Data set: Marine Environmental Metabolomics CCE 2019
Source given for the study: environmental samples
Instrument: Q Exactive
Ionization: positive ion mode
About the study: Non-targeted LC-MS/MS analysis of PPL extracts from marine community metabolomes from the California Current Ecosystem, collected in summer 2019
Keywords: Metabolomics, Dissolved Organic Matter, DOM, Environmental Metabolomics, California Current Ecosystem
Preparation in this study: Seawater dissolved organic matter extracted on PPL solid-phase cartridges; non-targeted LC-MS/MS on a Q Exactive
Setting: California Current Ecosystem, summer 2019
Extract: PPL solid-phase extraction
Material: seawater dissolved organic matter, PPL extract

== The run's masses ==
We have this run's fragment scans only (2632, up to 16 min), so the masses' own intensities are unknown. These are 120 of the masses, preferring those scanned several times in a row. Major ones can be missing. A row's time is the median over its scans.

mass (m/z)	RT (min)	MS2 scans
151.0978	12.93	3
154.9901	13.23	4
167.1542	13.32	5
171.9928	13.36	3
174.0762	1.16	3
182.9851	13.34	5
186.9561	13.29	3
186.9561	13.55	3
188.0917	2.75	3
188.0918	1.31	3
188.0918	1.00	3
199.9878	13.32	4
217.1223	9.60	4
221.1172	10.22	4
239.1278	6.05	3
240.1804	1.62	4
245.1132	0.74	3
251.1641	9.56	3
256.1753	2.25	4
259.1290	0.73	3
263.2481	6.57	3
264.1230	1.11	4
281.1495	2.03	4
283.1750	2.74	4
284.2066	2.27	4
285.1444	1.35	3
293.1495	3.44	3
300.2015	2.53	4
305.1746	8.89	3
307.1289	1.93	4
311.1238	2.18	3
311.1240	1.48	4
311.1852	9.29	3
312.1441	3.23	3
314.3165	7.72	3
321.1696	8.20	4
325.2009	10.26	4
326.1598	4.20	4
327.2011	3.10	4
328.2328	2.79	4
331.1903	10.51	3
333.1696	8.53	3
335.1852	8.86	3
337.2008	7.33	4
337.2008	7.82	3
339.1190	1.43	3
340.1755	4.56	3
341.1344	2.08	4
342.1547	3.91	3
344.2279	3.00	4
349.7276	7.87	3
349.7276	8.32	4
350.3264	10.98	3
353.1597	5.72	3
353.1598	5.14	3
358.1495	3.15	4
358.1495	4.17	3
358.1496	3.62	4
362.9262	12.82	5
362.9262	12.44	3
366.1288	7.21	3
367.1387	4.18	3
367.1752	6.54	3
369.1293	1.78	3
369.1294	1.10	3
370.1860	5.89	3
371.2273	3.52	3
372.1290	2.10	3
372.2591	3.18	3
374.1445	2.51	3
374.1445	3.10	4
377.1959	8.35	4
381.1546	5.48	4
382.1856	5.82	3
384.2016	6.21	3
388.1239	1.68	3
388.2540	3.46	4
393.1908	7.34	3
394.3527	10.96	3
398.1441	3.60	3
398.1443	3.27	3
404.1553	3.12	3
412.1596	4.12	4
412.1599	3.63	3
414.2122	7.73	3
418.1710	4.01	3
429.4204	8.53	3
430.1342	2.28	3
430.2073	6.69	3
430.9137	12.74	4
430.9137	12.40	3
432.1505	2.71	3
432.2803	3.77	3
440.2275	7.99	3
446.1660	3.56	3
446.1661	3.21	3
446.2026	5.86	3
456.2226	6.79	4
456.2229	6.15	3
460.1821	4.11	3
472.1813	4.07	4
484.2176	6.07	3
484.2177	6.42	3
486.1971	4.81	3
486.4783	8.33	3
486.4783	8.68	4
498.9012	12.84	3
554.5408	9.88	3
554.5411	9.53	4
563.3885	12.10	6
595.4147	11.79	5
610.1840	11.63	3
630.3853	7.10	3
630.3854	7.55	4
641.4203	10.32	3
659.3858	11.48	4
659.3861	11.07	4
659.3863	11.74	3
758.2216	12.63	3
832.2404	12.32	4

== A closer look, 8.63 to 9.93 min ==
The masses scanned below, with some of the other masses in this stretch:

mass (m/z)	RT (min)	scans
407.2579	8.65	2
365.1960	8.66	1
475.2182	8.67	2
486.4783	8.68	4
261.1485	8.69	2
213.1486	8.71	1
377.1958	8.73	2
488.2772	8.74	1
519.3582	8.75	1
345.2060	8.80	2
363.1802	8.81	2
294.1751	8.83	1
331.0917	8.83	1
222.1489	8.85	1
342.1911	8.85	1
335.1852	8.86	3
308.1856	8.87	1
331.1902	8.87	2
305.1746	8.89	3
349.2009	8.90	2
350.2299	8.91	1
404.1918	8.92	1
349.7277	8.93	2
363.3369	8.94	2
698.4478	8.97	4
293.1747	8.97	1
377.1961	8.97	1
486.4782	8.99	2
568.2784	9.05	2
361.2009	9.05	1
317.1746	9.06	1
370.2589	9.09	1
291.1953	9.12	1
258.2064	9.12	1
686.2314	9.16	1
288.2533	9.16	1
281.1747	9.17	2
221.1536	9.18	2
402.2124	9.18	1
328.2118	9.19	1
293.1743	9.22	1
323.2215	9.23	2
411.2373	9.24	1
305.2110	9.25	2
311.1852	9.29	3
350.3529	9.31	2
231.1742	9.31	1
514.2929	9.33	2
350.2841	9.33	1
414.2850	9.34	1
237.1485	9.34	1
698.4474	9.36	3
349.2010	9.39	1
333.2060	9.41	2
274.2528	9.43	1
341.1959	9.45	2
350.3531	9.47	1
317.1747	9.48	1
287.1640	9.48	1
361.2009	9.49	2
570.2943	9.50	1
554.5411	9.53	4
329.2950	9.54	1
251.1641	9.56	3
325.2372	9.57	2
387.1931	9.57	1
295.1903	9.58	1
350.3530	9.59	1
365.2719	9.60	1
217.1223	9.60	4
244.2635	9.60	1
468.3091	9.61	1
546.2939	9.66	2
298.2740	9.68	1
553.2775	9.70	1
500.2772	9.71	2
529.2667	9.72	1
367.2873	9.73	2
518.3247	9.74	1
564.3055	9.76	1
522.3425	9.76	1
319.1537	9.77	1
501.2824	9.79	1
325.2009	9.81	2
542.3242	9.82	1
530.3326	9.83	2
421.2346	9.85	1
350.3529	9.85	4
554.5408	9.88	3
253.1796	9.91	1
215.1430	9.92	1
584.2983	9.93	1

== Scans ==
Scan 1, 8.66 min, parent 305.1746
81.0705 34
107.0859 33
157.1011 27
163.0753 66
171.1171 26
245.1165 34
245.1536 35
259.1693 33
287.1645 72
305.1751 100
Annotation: The ion is C18H25O4+. Confidence 1.00.
Annotated peaks:
81.0705 C6H9+
107.0859 C8H11+
157.1011 C12H13+
163.0753 C10H11O2+
171.1171 C13H15+
245.1536 C16H21O2+
259.1693 C17H23O2+
287.1645 C18H23O3+
305.1751 C18H25O4+ (precursor)

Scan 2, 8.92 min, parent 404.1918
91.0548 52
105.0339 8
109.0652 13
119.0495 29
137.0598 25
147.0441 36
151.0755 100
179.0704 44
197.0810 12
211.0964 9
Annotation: Level 3: related to the [M+NH4]+ ion of a known compound, COc1c(CCC(=O)O)cccc1OC1OC(CO)C(O)C(O)C1O, with +C2H4 (+28.0313 Da). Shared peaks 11, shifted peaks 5. Formula C18H26O9, [M+NH4]+. The formula is firmer than the structure.
Annotated peaks:
91.0548 C7H7+
109.0652 C7H9O+
119.0495 C8H7O+
137.0598 C8H9O2+
151.0755 C9H11O2+
179.0704 C10H11O3+
197.0810 C10H13O4+

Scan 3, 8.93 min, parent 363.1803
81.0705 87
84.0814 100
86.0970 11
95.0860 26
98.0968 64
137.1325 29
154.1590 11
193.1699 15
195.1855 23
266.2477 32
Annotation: Small ions: 137.1325 C10H17+, 98.0968 C6H12N+, 95.0860 C7H11+, 86.0970 C5H12N+, 84.0814 C5H10N+, 81.0705 C6H9+. Often a marker: 84.0814 (lysine or pipecolate immonium); isomers are possible.

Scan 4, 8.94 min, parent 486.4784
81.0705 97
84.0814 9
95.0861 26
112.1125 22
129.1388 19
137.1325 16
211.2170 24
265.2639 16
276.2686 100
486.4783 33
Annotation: Likely formula C32H59N3 ([M+H]+, ion C32H60N3+). Confidence 0.79.
Structure candidates for C32H59N3 [M+H]+, most likely first:
CC(C)=CCCC(C)=CCCC(C)=CCNCCCCNCCCNCC=C(C)CCC=C(C)C (in silico) 7%
CC(C)=CCCC(C)=CCCC(C)=CCNCCCCN(CC=C(C)CCC=C(C)C)CCCN (in silico) 3%
other 90%
Annotated peaks:
81.0705 C6H9+
84.0814 C5H10N+
95.0861 C7H11+
112.1125 C7H14N+
129.1388 C7H17N2+
137.1325 C10H17+
211.2170 C13H27N2+
265.2639 C17H33N2+
276.2686 C19H34N+
486.4783 C32H60N3+ (precursor)

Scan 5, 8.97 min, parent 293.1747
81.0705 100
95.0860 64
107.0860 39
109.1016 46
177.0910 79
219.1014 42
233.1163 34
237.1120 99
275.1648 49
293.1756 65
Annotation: Precursor loses H2O to 275.1648, C4H8 to 237.1120. Small ions: 109.1016 C8H13+, 107.0860 C8H11+, 95.0860 C7H11+, 81.0705 C6H9+.

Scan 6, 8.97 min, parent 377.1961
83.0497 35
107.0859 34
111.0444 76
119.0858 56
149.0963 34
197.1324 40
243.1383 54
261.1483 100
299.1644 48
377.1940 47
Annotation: The ion is C21H29O6+. Confidence 0.99.
Annotated peaks:
83.0497 C5H7O+
107.0859 C8H11+
111.0444 C6H7O2+
119.0858 C9H11+
149.0963 C10H13O+
197.1324 C15H17+
243.1383 C16H19O2+
299.1644 C19H23O3+
377.1940 C21H29O6+ (precursor)

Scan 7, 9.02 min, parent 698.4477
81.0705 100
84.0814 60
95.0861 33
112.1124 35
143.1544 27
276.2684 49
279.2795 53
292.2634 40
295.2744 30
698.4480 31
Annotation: Small ions: 143.1544 C8H19N2+, 112.1124 C7H14N+, 95.0861 C7H11+, 84.0814 C5H10N+, 81.0705 C6H9+. Often a marker: 84.0814 (lysine or pipecolate immonium); isomers are possible.

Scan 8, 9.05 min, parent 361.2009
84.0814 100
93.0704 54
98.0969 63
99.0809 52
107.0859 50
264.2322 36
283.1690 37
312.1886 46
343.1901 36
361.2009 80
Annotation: Small ions: 107.0859 C8H11+, 99.0809 C6H11O+, 98.0969 C6H12N+, 93.0704 C7H9+, 84.0814 C5H10N+. Often a marker: 84.0814 (lysine or pipecolate immonium); isomers are possible.

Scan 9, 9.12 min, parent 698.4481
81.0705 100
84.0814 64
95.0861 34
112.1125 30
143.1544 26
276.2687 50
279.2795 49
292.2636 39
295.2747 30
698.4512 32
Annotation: Best ion formula, uncertain: C37H64NO11+. This scan alone may not settle the call. Confidence 0.77.
Annotated peaks:
81.0705 C6H9+
84.0814 C5H10N+
95.0861 C7H11+
112.1125 C7H14N+
276.2687 C19H34N+
292.2636 C19H34NO+
698.4512 C37H64NO11+ (precursor)

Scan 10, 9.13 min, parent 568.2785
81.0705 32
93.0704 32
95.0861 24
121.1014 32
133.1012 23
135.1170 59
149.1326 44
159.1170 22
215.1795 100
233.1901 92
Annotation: A weak lead: SQMG 16:3, C25H42O11S, [M+NH4]+. Confidence 0.73.
Annotated peaks:
81.0705 C6H9+
93.0704 C7H9+
95.0861 C7H11+
121.1014 C9H13+
135.1170 C10H15+
149.1326 C11H17+
159.1170 C12H15+
215.1795 C16H23+
233.1901 C16H25O+

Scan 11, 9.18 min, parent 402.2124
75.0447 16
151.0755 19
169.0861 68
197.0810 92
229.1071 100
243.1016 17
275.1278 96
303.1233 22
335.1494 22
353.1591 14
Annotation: Likely formula C19H28O8 ([M+NH4]+, ion C19H32NO8+). Confidence 0.99.
Annotated peaks:
75.0447 C3H7O2+
151.0755 C9H11O2+
169.0861 C9H13O3+
197.0810 C10H13O4+
229.1071 C11H17O5+
275.1278 C16H19O4+
303.1233 C17H19O5+
335.1494 C18H23O6+

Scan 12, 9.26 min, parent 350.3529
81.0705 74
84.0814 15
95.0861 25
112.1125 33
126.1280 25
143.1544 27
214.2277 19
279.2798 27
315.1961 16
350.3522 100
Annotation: Tentatively CC(C)=CCCC(C)=CCCC(C)=CCNCCCNCCCCN or a related isomer (C22H43N3, [M+H]+). Confidence 0.51. Likely class: Organonitrogen compounds.
Annotated peaks:
81.0705 C6H9+
84.0814 C5H10N+
95.0861 C7H11+
112.1125 C7H14N+
126.1280 C8H16N+
143.1544 C8H19N2+
214.2277 C12H28N3+
279.2798 C18H35N2+
350.3522 C22H44N3+ (precursor)

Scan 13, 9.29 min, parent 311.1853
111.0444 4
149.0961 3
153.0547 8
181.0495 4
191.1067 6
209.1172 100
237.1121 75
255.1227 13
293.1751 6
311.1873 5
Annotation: Likely formula C17H26O5 ([M+H]+, ion C17H27O5+). Confidence 0.83.
Annotated peaks:
111.0444 C6H7O2+
153.0547 C8H9O3+
181.0495 C9H9O4+
191.1067 C12H15O2+
209.1172 C12H17O3+
237.1121 C13H17O4+
255.1227 C13H19O5+
293.1751 C17H25O4+
311.1873 C17H27O5+ (precursor)

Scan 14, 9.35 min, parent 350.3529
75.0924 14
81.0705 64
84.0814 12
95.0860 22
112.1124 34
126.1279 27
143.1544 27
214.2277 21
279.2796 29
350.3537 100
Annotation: Tentatively CC(C)=CCCC(C)=CCCC(C)=CCNCCCNCCCCN or a related isomer (C22H43N3, [M+H]+). Confidence 0.52. Likely class: Organonitrogen compounds.
Annotated peaks:
75.0924 C3H11N2+
81.0705 C6H9+
84.0814 C5H10N+
95.0860 C7H11+
112.1124 C7H14N+
126.1279 C8H16N+
143.1544 C8H19N2+
214.2277 C12H28N3+
279.2796 C18H35N2+
350.3537 C22H44N3+ (precursor)

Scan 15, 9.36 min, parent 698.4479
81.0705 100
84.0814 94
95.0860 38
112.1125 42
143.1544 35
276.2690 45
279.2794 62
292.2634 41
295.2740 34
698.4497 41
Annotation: Best ion formula, uncertain: C37H64NO11+. This scan alone may not settle the call. Confidence 0.75.
Annotated peaks:
81.0705 C6H9+
84.0814 C5H10N+
95.0860 C7H11+
112.1125 C7H14N+
276.2690 C19H34N+
698.4497 C37H64NO11+ (precursor)

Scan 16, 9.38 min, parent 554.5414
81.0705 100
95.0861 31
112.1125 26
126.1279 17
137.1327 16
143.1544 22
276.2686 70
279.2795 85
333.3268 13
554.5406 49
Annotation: Best ion formula, uncertain: C37H68N3+. Confidence 0.57.
Annotated peaks:
81.0705 C6H9+
95.0861 C7H11+
112.1125 C7H14N+
126.1279 C8H16N+
137.1327 C10H17+
143.1544 C8H19N2+
276.2686 C19H34N+
279.2795 C18H35N2+
333.3268 C22H41N2+
554.5406 C37H68N3+ (precursor)

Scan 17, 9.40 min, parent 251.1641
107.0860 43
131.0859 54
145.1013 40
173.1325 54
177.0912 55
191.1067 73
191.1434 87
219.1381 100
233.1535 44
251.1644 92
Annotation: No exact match. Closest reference: artemisinin, CC1CCC2C(C)C(=O)OC3OC4(C)CCC1C32OO4 ([M+H-H2O]+ 265.1434), shifted by -13.9793 (+H2 -O). 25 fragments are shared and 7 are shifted. That gives C15H23O3+. Treat the relationship as a lead only.
Annotated peaks:
107.0860 C8H11+
131.0859 C10H11+
145.1013 C11H13+
173.1325 C13H17+
177.0912 C11H13O2+
191.1067 C12H15O2+
191.1434 C13H19O+
219.1381 C14H19O2+
233.1535 C15H21O2+
251.1644 C15H23O3+ (precursor)

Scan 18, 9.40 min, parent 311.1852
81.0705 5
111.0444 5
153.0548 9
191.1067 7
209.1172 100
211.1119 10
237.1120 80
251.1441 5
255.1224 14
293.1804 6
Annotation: Likely formula C17H26O5 ([M+H]+, ion C17H27O5+). Confidence 0.80.
Annotated peaks:
81.0705 C6H9+
111.0444 C6H7O2+
153.0548 C8H9O3+
191.1067 C12H15O2+
209.1172 C12H17O3+
211.1119 C15H15O+
237.1120 C13H17O4+

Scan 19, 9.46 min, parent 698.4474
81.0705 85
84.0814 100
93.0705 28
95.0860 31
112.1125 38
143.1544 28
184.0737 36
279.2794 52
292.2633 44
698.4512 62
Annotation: Small ions: 143.1544 C8H19N2+, 112.1125 C7H14N+, 95.0860 C7H11+, 93.0705 C7H9+, 84.0814 C5H10N+, 81.0705 C6H9+. Often a marker: 84.0814 (lysine or pipecolate immonium); isomers are possible.

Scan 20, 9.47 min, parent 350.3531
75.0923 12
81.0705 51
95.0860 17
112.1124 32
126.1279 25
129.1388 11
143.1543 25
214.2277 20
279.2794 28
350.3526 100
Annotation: Tentatively CC(C)=CCCC(C)=CCCC(C)=CCNCCCNCCCCN or a related isomer (C22H43N3, [M+H]+). Confidence 0.52.
Annotated peaks:
75.0923 C3H11N2+
81.0705 C6H9+
95.0860 C7H11+
112.1124 C7H14N+
126.1279 C8H16N+
129.1388 C7H17N2+
143.1543 C8H19N2+
214.2277 C12H28N3+
279.2794 C18H35N2+
350.3526 C22H44N3+ (precursor)

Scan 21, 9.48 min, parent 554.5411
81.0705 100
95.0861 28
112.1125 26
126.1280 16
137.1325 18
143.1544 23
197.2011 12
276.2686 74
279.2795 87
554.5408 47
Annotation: Best ion formula, uncertain: C37H68N3+. Confidence 0.57.
Annotated peaks:
81.0705 C6H9+
95.0861 C7H11+
112.1125 C7H14N+
126.1280 C8H16N+
137.1325 C10H17+
143.1544 C8H19N2+
197.2011 C12H25N2+
276.2686 C19H34N+
279.2795 C18H35N2+
554.5408 C37H68N3+ (precursor)

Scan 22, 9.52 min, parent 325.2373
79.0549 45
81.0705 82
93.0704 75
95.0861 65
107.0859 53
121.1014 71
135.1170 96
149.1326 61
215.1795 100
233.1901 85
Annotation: The ion is C19H33O4+. Confidence 1.00.
Annotated peaks:
79.0549 C6H7+
81.0705 C6H9+
93.0704 C7H9+
95.0861 C7H11+
107.0859 C8H11+
121.1014 C9H13+
135.1170 C10H15+
149.1326 C11H17+
215.1795 C16H23+
233.1901 C16H25O+

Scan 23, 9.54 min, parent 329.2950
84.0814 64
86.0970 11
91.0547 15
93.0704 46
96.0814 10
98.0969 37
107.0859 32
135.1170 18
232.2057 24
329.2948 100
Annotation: The ion is C22H37N2+. Confidence 0.93.
Annotated peaks:
84.0814 C5H10N+
86.0970 C5H12N+
91.0547 C7H7+
93.0704 C7H9+
96.0814 C6H10N+
98.0969 C6H12N+
107.0859 C8H11+
135.1170 C10H15+
232.2057 C16H26N+
329.2948 C22H37N2+ (precursor)

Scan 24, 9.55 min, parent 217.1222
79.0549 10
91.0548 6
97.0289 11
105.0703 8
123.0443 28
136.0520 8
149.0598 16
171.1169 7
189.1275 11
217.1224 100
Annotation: The ion is C14H17O2+. Confidence 1.00.
Annotated peaks:
79.0549 C6H7+
91.0548 C7H7+
97.0289 C5H5O2+
105.0703 C8H9+
123.0443 C7H7O2+
136.0520 C8H8O2+•
149.0598 C9H9O2+
171.1169 C13H15+
189.1275 C13H17O+
217.1224 C14H17O2+ (precursor)

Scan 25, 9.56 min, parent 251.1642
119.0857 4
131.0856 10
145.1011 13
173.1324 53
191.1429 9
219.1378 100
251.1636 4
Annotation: Likely formula C15H22O3 ([M+H]+, ion C15H23O3+). Confidence 0.96.
Structure candidates for C15H22O3 [M+H]+, most likely first:
C=C1C2CCC(C)(C)C1CCC(=O)C2C(=O)OC 6%
3-(2-adamantyl)-2-(methoxymethyl)prop-2-enoic acid, COCC(=CC1C2CC3CC(C2)CC1C3)C(=O)O 4%
other 90%
Annotated peaks:
131.0856 C10H11+
145.1011 C11H13+
173.1324 C13H17+
191.1429 C13H19O+
219.1378 C14H19O2+
251.1636 C15H23O3+ (precursor)

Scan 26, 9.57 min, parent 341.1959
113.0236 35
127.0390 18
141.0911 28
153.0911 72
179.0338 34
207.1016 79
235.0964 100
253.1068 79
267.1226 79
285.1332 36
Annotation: The ion is C18H29O6+. Confidence 0.91.
Annotated peaks:
113.0236 C5H5O3+
127.0390 C6H7O3+
141.0911 C8H13O2+
153.0911 C9H13O2+
179.0338 C9H7O4+
207.1016 C12H15O3+
253.1068 C13H17O5+
267.1226 C14H19O5+
285.1332 C14H21O6+

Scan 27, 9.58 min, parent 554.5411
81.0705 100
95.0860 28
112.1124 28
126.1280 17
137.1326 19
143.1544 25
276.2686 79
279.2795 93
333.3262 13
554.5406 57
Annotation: Best ion formula, uncertain: C37H68N3+. Confidence 0.57.
Annotated peaks:
81.0705 C6H9+
95.0860 C7H11+
112.1124 C7H14N+
126.1280 C8H16N+
137.1326 C10H17+
143.1544 C8H19N2+
276.2686 C19H34N+
279.2795 C18H35N2+
554.5406 C37H68N3+ (precursor)

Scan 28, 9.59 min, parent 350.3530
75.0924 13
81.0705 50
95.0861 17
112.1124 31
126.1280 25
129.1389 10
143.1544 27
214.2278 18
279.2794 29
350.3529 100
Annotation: Tentatively CC(C)=CCCC(C)=CCCC(C)=CCNCCCNCCCCN or a related isomer (C22H43N3, [M+H]+). Confidence 0.52.
Annotated peaks:
75.0924 C3H11N2+
81.0705 C6H9+
95.0861 C7H11+
112.1124 C7H14N+
126.1280 C8H16N+
129.1389 C7H17N2+
143.1544 C8H19N2+
214.2278 C12H28N3+
279.2794 C18H35N2+
350.3529 C22H44N3+ (precursor)

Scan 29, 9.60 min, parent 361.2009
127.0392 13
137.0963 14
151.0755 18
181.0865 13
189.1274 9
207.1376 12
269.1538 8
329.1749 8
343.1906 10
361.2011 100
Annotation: The ion is C21H29O5+. Confidence 1.00.
Annotated peaks:
127.0392 C6H7O3+
137.0963 C9H13O+
151.0755 C9H11O2+
181.0865 C10H13O3+
189.1274 C13H17O+
269.1538 C18H21O2+
329.1749 C20H25O4+
343.1906 C21H27O4+
361.2011 C21H29O5+ (precursor)

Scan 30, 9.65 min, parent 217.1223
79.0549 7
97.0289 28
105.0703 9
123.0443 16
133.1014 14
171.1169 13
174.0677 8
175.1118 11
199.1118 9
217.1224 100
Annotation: The ion is C14H17O2+. Confidence 1.00.
Annotated peaks:
79.0549 C6H7+
97.0289 C5H5O2+
105.0703 C8H9+
123.0443 C7H7O2+
171.1169 C13H15+
174.0677 C11H10O2+•
175.1118 C12H15O+
199.1118 C14H15O+
217.1224 C14H17O2+ (precursor)

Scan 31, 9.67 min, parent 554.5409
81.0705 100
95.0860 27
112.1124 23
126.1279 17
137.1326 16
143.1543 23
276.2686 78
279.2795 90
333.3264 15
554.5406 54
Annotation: Best ion formula, uncertain: C37H68N3+. Confidence 0.57.
Annotated peaks:
81.0705 C6H9+
95.0860 C7H11+
112.1124 C7H14N+
126.1279 C8H16N+
137.1326 C10H17+
143.1543 C8H19N2+
276.2686 C19H34N+
279.2795 C18H35N2+
554.5406 C37H68N3+ (precursor)

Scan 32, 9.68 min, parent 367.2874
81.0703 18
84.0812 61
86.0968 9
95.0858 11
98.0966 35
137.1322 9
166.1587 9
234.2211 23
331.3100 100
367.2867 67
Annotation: Small ions: 98.0966 C6H12N+, 95.0858 C7H11+, 86.0968 C5H12N+, 84.0812 C5H10N+, 81.0703 C6H9+. Often a marker: 84.0812 (lysine or pipecolate immonium); isomers are possible.

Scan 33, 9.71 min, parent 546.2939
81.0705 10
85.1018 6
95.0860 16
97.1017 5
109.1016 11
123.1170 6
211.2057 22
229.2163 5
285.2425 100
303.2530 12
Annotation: A weak lead: SQMG 14:0, C23H44O11S, [M+NH4]+. Confidence 0.66.
Annotated peaks:
81.0705 C6H9+
85.1018 C6H13+
95.0860 C7H11+
97.1017 C7H13+
109.1016 C8H13+
123.1170 C9H15+
211.2057 C14H27O+
229.2163 C14H29O2+
285.2425 C17H33O3+
303.2530 C17H35O4+

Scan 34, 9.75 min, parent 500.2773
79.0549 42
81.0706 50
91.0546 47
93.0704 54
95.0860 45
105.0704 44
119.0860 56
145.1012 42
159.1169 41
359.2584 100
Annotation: Fragments are those of a lysophosphatidylethanolamine. Mass fits LPE 20:5, C25H42NO7P, as [M+H]+.
Annotated peaks:
79.0549 C6H7+
81.0706 C6H9+
91.0546 C7H7+
93.0704 C7H9+
95.0860 C7H11+
105.0704 C8H9+
119.0860 C9H11+
145.1012 C11H13+
159.1169 C12H15+
359.2584 C23H35O3+

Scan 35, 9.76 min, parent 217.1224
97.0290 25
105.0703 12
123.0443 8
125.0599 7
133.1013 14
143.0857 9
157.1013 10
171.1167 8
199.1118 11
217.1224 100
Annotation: The ion is C14H17O2+. Confidence 1.00.
Annotated peaks:
97.0290 C5H5O2+
105.0703 C8H9+
123.0443 C7H7O2+
125.0599 C7H9O2+
143.0857 C11H11+
157.1013 C12H13+
171.1167 C13H15+
199.1118 C14H15O+
217.1224 C14H17O2+ (precursor)

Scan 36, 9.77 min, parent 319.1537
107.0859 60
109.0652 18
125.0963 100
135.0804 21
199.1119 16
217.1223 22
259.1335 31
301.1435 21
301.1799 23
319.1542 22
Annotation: The ion is C18H23O5+. Confidence 0.94.
Annotated peaks:
107.0859 C8H11+
109.0652 C7H9O+
125.0963 C8H13O+
135.0804 C9H11O+
199.1119 C14H15O+
217.1223 C14H17O2+
259.1335 C16H19O3+
301.1435 C18H21O4+
319.1542 C18H23O5+ (precursor)

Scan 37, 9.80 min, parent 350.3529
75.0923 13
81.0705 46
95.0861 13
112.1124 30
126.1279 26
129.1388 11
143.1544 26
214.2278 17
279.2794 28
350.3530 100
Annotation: Tentatively CC(C)=CCCC(C)=CCCC(C)=CCNCCCNCCCCN or a related isomer (C22H43N3, [M+H]+). Confidence 0.52.
Annotated peaks:
75.0923 C3H11N2+
81.0705 C6H9+
95.0861 C7H11+
112.1124 C7H14N+
126.1279 C8H16N+
129.1388 C7H17N2+
143.1544 C8H19N2+
214.2278 C12H28N3+
279.2794 C18H35N2+
350.3530 C22H44N3+ (precursor)

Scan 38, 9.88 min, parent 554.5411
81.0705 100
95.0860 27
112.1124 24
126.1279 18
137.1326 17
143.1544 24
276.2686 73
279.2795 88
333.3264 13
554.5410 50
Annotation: Best ion formula, uncertain: C37H68N3+. Confidence 0.57.
Annotated peaks:
81.0705 C6H9+
95.0860 C7H11+
112.1124 C7H14N+
126.1279 C8H16N+
137.1326 C10H17+
143.1544 C8H19N2+
276.2686 C19H34N+
279.2795 C18H35N2+
554.5410 C37H68N3+ (precursor)

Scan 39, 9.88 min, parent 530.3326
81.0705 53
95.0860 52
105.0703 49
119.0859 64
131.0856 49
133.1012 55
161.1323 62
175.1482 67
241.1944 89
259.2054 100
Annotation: Small ions: 131.0856 C10H11+, 119.0859 C9H11+, 105.0703 C8H9+, 95.0860 C7H11+, 81.0705 C6H9+.

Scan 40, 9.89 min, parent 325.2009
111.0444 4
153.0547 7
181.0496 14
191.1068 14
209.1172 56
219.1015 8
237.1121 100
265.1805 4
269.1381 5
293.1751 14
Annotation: Likely formula C18H28O5 ([M+H]+, ion C18H29O5+). Confidence 0.82.
Annotated peaks:
153.0547 C8H9O3+
181.0496 C9H9O4+
191.1068 C12H15O2+
209.1172 C12H17O3+
237.1121 C13H17O4+
265.1805 C16H25O3+
293.1751 C17H25O4+

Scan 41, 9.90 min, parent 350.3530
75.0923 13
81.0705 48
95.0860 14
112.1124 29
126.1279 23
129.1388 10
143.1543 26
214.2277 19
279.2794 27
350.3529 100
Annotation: Tentatively CC(C)=CCCC(C)=CCCC(C)=CCNCCCNCCCCN or a related isomer (C22H43N3, [M+H]+). Confidence 0.52.
Annotated peaks:
75.0923 C3H11N2+
81.0705 C6H9+
95.0860 C7H11+
112.1124 C7H14N+
126.1279 C8H16N+
129.1388 C7H17N2+
143.1543 C8H19N2+
214.2277 C12H28N3+
279.2794 C18H35N2+
350.3529 C22H44N3+ (precursor)

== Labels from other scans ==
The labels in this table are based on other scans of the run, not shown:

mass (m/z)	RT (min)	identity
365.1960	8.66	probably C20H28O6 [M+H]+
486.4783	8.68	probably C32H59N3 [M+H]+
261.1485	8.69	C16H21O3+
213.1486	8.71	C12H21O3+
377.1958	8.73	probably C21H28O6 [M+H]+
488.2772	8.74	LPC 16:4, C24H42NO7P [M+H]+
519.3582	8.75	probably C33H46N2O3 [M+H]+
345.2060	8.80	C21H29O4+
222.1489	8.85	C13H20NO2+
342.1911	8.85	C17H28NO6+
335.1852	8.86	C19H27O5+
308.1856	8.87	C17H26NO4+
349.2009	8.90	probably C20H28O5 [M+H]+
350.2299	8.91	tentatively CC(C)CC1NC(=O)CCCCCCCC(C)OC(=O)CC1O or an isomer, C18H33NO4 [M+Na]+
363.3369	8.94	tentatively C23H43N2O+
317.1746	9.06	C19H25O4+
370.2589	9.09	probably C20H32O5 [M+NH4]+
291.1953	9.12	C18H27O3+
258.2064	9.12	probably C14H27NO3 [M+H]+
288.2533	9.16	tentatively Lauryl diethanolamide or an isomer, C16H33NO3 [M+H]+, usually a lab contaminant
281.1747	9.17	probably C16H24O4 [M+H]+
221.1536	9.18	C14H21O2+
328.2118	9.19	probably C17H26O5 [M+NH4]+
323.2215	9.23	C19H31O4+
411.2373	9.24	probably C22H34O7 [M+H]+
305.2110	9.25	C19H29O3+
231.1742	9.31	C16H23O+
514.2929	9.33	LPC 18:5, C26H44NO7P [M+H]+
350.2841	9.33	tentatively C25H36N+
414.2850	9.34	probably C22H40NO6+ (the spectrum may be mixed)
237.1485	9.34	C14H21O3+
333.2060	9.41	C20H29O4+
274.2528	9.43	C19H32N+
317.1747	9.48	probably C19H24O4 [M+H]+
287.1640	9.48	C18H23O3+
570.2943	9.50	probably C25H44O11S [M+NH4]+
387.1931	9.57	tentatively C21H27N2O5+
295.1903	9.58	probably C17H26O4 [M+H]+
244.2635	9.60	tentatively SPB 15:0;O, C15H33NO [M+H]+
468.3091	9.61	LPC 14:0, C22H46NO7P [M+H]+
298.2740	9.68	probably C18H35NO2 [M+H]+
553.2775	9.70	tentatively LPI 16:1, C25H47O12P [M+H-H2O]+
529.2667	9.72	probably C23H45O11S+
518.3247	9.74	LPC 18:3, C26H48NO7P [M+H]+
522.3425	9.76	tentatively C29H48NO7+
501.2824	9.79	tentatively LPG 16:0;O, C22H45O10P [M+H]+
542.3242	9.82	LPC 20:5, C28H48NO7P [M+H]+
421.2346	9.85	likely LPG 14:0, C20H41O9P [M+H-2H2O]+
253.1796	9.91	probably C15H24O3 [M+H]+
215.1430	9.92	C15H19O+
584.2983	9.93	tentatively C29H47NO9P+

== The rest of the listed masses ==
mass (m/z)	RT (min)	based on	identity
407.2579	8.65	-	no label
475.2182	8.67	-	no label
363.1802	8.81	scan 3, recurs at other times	no label (perhaps background, or a peak's tail)
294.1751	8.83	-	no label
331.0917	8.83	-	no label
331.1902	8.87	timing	probably [M+H-H2O]+ of the molecule that gives 349.2009 (C20H28O5)
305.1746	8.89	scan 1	C18H25O4+
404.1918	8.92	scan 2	probably C18H26O9 [M+NH4]+
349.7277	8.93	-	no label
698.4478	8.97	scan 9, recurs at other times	tentatively C37H64NO11+ (perhaps background, or a peak's tail)
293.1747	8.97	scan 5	no label
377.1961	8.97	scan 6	C21H29O6+
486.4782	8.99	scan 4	probably C32H59N3 [M+H]+
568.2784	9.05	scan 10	tentatively SQMG 16:3, C25H42O11S [M+NH4]+
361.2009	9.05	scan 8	no label
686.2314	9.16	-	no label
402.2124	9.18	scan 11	probably C19H28O8 [M+NH4]+
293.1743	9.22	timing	probably [M+H-H2O]+ of the molecule that gives 311.1852 (C17H26O5)
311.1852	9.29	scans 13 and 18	probably C17H26O5 [M+H]+
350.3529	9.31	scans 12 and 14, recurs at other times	tentatively CC(C)=CCCC(C)=CCCC(C)=CCNCCCNCCCCN or an isomer, C22H43N3 [M+H]+ (perhaps background, or a peak's tail)
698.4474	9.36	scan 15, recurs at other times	tentatively C37H64NO11+ (perhaps background, or a peak's tail)
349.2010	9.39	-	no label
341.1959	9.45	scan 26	C18H29O6+
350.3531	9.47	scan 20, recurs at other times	tentatively CC(C)=CCCC(C)=CCCC(C)=CCNCCCNCCCCN or an isomer, C22H43N3 [M+H]+ (perhaps background, or a peak's tail)
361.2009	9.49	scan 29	C21H29O5+
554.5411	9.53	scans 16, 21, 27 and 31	tentatively C37H68N3+
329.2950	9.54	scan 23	C22H37N2+
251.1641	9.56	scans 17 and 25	probably C15H22O3 [M+H]+
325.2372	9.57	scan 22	C19H33O4+
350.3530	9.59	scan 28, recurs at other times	tentatively CC(C)=CCCC(C)=CCCC(C)=CCNCCCNCCCCN or an isomer, C22H43N3 [M+H]+ (perhaps background, or a peak's tail)
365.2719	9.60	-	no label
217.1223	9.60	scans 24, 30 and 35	C14H17O2+
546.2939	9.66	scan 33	tentatively SQMG 14:0, C23H44O11S [M+NH4]+
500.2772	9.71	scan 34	LPE 20:5, C25H42NO7P [M+H]+
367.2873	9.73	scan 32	no label
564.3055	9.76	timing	probably [M+Na]+ of the molecule that gives 542.3242 (LPC 20:5)
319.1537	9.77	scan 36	C18H23O5+
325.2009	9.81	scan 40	probably C18H28O5 [M+H]+
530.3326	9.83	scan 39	no label
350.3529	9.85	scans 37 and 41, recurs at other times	tentatively CC(C)=CCCC(C)=CCCC(C)=CCNCCCNCCCCN or an isomer, C22H43N3 [M+H]+ (perhaps background, or a peak's tail)
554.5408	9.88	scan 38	tentatively C37H68N3+

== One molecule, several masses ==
- At 8.90 min, 2 masses probably come from one molecule, C20H28O5: 349.2009 [M+H]+ and 331.1902 [M+H-H2O]+.
- At 9.29 min, 2 masses probably come from one molecule, C17H26O5: 311.1852 [M+H]+ and 293.1743 [M+H-H2O]+.
- At 9.82 min, 2 masses probably come from one molecule, LPC 20:5 (C28H48NO7P): 542.3242 [M+H]+ and 564.3055 [M+Na]+.